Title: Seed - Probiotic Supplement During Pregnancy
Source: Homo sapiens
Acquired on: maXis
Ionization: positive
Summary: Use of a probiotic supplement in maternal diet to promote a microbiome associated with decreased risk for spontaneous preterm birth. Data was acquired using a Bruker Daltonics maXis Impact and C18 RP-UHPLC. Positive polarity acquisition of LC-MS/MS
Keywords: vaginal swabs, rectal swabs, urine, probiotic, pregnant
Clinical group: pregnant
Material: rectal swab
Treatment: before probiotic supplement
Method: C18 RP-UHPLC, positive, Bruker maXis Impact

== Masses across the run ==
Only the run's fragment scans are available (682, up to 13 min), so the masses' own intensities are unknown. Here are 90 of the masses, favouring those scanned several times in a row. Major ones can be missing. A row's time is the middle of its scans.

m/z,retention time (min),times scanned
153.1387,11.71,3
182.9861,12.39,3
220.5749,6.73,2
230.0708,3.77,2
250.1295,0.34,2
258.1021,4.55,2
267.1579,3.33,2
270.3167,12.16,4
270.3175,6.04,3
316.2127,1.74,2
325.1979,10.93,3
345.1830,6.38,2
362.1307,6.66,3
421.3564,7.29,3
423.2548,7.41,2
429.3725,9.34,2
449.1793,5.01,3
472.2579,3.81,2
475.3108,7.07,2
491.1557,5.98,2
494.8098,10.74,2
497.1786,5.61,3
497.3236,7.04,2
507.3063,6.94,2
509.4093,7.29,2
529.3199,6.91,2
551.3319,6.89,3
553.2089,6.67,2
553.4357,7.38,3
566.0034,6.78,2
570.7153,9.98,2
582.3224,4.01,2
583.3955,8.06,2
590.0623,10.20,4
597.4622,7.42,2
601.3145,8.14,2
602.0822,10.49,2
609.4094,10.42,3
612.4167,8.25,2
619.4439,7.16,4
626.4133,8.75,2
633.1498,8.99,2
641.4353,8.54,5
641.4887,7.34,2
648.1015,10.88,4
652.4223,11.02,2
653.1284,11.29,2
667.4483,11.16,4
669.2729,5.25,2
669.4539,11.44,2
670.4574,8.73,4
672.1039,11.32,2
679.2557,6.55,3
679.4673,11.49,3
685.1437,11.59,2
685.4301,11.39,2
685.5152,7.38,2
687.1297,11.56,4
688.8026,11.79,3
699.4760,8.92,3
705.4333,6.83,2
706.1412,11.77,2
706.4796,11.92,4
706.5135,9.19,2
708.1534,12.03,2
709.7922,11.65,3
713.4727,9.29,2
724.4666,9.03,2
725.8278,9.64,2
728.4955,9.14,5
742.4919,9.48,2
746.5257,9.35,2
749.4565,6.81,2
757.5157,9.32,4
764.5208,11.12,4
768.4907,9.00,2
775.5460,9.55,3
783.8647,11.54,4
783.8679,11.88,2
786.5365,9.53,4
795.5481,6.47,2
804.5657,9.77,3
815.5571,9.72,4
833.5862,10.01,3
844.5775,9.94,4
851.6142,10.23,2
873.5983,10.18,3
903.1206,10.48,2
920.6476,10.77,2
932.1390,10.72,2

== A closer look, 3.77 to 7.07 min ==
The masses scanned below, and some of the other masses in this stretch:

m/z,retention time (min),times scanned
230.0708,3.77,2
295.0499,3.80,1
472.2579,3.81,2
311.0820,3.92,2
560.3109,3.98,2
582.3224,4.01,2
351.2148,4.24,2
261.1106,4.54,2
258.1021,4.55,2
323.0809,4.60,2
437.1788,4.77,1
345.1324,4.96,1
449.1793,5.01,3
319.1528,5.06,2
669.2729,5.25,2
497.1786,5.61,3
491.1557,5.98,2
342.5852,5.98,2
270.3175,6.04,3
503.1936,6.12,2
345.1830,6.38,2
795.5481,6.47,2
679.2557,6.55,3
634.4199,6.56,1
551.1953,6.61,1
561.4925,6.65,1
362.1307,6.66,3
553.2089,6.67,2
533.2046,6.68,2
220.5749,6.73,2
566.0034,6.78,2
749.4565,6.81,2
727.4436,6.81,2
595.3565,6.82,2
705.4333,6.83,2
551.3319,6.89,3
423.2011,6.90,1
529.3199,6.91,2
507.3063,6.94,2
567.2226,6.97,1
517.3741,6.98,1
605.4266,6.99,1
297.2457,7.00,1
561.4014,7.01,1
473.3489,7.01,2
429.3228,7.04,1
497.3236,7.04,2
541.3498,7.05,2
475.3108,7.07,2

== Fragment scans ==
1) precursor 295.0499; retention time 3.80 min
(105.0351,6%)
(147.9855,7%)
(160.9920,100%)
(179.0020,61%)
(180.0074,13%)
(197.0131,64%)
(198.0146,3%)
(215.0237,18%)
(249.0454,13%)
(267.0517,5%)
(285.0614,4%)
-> Reads as metal adduct ion. Estimated probability 0.59.

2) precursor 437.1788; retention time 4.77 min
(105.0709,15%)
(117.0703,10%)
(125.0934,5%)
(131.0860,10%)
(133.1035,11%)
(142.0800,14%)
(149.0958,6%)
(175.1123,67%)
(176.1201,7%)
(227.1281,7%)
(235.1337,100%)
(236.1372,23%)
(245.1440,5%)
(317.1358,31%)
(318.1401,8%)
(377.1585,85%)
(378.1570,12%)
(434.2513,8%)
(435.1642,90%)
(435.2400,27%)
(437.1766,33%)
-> Likely formula C20H30O9 ([M+Na]+, ion C20H30NaO9+). Estimated probability 0.75.
Candidates for C20H30O9 [M+Na]+, with the chance of each: C=C(CCOC(C)=O)CC1CC(OC(C)=O)C(OC(C)=O)C(CCOC(C)=O)O1: 0.07; C=CC(CC(COC(C)=O)OC(C)=O)OC(C=C)CC(COC(C)=O)OC(C)=O: 0.05; none of these: 0.88
Peaks: 105.0709 C8H9+; 117.0703 C9H9+; 125.0934 C6H14NaO+; 131.0860 C10H11+; 175.1123 C12H15O+; 235.1337 C14H19O3+; 377.1585 C18H26NaO7+ loss of C2H4O2; 437.1766 C20H30NaO9+ (precursor)

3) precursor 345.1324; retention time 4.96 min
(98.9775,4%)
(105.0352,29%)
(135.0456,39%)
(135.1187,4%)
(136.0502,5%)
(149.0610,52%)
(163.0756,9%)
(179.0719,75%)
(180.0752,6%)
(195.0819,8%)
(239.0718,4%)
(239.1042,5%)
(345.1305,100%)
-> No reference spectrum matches. Tentative formulas, best first: C17H22NaO6+ 0.16; C17H20F3O4+ 0.12. Fragments with one fitting formula: 135.1187 C10H15+.

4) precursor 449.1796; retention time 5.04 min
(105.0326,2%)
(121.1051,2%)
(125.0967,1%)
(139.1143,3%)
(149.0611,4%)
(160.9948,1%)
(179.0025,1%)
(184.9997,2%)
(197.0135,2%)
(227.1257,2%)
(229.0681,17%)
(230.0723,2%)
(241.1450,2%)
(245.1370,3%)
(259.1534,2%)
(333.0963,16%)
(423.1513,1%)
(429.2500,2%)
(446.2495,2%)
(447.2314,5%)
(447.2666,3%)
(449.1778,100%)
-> Tentative composition C21H30NaO9+. A better scan would help confirm this. Estimated probability 0.72.
Peaks: 125.0967 C8H13O+; 149.0611 C9H9O2+; 229.0681 C8H14NaO6+; 241.1450 C13H21O4+; 333.0963 C15H18NaO7+ loss of C6H12O2; 449.1778 C21H30NaO9+ (precursor)

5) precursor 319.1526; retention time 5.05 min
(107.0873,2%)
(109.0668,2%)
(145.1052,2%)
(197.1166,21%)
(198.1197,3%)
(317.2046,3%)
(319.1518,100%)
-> Tentative composition C16H24NaO5+. Estimated probability 0.51.
Peaks: 107.0873 C8H11+; 109.0668 C7H9O+; 319.1518 C16H24NaO5+ (precursor)

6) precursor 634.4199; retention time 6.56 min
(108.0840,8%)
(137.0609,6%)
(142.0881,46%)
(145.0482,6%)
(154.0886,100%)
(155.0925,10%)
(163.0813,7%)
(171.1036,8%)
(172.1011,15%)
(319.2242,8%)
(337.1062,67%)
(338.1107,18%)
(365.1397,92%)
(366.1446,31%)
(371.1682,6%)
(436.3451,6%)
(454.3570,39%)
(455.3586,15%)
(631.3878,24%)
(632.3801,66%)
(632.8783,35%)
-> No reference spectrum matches. No confident formula. Losses from the precursor: C6H12O6 to 454.3570. Fragments with one fitting formula: 142.0881 C7H12NO2+.

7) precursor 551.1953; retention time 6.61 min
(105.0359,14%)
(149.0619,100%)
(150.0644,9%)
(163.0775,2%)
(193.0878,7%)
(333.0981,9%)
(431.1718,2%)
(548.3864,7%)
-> Tentative composition C30H31O10+. A better scan would help confirm this. Much of the strong signal is not assigned to this ion.

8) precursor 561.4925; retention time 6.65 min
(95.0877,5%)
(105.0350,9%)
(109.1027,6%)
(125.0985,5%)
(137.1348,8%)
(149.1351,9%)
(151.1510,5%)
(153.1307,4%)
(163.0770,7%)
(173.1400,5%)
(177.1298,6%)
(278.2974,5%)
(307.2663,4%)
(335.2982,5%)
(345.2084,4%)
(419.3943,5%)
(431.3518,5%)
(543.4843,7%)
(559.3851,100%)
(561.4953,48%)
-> Tentative composition C36H65O4+. A better scan would help confirm this.

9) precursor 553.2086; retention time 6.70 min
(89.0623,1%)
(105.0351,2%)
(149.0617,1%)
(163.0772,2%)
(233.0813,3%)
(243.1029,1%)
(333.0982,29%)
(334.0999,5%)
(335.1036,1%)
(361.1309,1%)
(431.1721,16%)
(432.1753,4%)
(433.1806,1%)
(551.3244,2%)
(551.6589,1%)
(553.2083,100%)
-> Tentative composition C28H34NaO10+. A better scan would help confirm this. Estimated probability 0.71.
Candidates for C28H34O10 [M+Na]+, with the chance of each: bis[2-(2-benzoyloxyethoxy)ethyl] hexanedioate, O=C(CCCCC(=O)OCCOCCOC(=O)c1ccccc1)OCCOCCOC(=O)c1ccccc1: 0.34; none of these: 0.66
Peaks: 105.0351 C7H5O+; 163.0772 C10H11O2+; 553.2083 C28H34NaO10+ (precursor)

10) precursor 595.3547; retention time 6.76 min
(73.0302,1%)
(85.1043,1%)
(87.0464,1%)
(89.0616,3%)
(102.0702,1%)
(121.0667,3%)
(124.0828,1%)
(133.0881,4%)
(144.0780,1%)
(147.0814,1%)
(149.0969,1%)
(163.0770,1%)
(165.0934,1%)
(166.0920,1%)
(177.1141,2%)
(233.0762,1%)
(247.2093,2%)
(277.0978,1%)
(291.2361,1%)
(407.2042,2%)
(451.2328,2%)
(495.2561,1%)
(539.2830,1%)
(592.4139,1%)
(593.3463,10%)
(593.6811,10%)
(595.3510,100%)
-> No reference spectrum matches. No confident formula. Fragments with one fitting formula: 89.0616 C4H9O2+, 73.0302 C3H5O2+.

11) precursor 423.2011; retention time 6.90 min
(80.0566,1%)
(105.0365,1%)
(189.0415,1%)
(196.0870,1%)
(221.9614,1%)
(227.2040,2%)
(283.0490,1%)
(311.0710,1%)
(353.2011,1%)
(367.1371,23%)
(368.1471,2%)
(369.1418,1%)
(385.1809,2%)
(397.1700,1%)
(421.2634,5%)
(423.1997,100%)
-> Likely formula C20H32O8 ([M+Na]+, ion C20H32NaO8+). This ion alone may not settle the call. Estimated probability 0.71.
Peaks: 189.0415 C7H9O6+; 311.0710 C12H16NaO8+ loss of C8H16; 367.1371 C16H24NaO8+ loss of C4H8; 385.1809 C17H30NaO8+ loss of C3H2; 423.1997 C20H32NaO8+ (precursor)

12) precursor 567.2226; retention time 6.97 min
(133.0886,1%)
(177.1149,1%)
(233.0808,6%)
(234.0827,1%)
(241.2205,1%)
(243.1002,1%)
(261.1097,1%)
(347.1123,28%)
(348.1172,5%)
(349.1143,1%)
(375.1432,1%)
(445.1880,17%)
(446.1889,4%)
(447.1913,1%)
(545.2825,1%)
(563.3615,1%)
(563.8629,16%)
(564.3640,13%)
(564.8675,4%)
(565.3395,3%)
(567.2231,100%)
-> Likely formula C29H36O10 ([M+Na]+, ion C29H36NaO10+). A better scan would help confirm this. Estimated probability 0.75.

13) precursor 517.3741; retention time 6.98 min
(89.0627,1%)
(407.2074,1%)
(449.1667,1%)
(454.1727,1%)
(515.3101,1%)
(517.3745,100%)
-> Tentative composition C26H54NaO8+. A better scan would help confirm this.

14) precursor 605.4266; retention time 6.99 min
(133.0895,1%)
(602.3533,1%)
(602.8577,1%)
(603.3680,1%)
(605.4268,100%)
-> Tentative composition C32H61O10+.

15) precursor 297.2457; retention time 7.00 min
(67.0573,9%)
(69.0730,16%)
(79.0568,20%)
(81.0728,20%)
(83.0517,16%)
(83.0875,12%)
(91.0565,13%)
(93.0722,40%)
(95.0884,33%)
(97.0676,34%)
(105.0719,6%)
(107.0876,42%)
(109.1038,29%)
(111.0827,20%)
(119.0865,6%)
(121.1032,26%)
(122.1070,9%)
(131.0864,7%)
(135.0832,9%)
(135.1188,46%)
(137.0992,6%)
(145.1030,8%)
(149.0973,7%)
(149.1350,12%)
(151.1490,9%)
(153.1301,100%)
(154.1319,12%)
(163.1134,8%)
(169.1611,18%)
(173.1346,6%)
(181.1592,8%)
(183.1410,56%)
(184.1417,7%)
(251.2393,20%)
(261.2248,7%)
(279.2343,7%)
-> Ion formula C18H33O3+; adduct and structure open. A better scan would help confirm this. Much of the strong signal is not assigned to this ion.

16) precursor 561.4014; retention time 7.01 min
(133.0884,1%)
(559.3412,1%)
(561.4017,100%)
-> Tentative composition C28H58NaO9+. A better scan would help confirm this.

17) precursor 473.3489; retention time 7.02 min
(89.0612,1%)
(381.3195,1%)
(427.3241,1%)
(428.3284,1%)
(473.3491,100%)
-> Tentative composition C24H50NaO7+. A better scan would help confirm this.

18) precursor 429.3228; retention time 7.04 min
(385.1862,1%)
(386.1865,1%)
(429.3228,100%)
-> Ion formula C24H45O6+; adduct and structure open. A better scan would help confirm this.

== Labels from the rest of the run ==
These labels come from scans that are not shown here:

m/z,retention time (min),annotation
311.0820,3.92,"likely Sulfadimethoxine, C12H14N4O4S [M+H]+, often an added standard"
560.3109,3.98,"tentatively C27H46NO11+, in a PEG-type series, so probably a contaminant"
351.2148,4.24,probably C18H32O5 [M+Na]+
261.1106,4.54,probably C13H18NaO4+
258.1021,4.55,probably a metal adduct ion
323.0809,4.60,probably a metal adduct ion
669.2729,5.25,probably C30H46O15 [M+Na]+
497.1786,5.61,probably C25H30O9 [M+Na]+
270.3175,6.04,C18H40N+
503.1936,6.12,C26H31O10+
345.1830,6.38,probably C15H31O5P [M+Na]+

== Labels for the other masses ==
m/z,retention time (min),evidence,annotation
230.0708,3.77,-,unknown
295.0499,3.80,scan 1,probably a metal adduct ion
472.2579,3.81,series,"probably a PEG-type polymer or detergent, in a series 44.026 Da apart in neutral mass"
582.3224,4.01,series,"probably a PEG-type polymer or detergent, in a series 44.026 Da apart in neutral mass"
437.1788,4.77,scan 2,probably C20H30O9 [M+Na]+
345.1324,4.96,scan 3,unknown
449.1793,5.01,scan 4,tentatively C21H30NaO9+
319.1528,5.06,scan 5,tentatively C16H24NaO5+
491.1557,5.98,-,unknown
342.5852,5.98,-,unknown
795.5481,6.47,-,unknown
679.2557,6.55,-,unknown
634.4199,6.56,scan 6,unknown
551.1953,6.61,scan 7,tentatively C30H31O10+ (the spectrum may be mixed)
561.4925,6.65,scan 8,tentatively C36H65O4+
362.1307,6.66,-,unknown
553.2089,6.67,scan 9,tentatively C28H34NaO10+
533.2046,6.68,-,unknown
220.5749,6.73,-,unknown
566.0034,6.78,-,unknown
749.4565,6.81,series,"probably a PEG-type polymer or detergent, in a series 44.026 Da apart in neutral mass"
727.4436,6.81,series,"probably a PEG-type polymer or detergent, in a series 44.026 Da apart in neutral mass"
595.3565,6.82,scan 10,unknown
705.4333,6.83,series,"probably a PEG-type polymer or detergent, in a series 44.026 Da apart in neutral mass"
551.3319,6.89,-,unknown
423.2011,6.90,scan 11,probably C20H32O8 [M+Na]+
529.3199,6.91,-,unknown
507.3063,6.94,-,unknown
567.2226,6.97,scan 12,probably C29H36O10 [M+Na]+
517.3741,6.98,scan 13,"tentatively C26H54NaO8+, in a PEG-type series, so probably a contaminant"
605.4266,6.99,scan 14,"tentatively C32H61O10+, in a PEG-type series, so probably a contaminant"
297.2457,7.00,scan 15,probably C18H33O3+ (the spectrum may be mixed)
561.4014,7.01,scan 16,"tentatively C28H58NaO9+, in a PEG-type series, so probably a contaminant"
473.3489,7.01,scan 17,"tentatively C24H50NaO7+, in a PEG-type series, so probably a contaminant"
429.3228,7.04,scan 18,"probably C24H45O6+, in a PEG-type series, so probably a contaminant"
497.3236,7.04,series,"probably a PEG-type polymer or detergent, in a series 44.026 Da apart in neutral mass"
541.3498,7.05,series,"probably a PEG-type polymer or detergent, in a series 44.026 Da apart in neutral mass"
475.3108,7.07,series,"probably a PEG-type polymer or detergent, in a series 44.026 Da apart in neutral mass"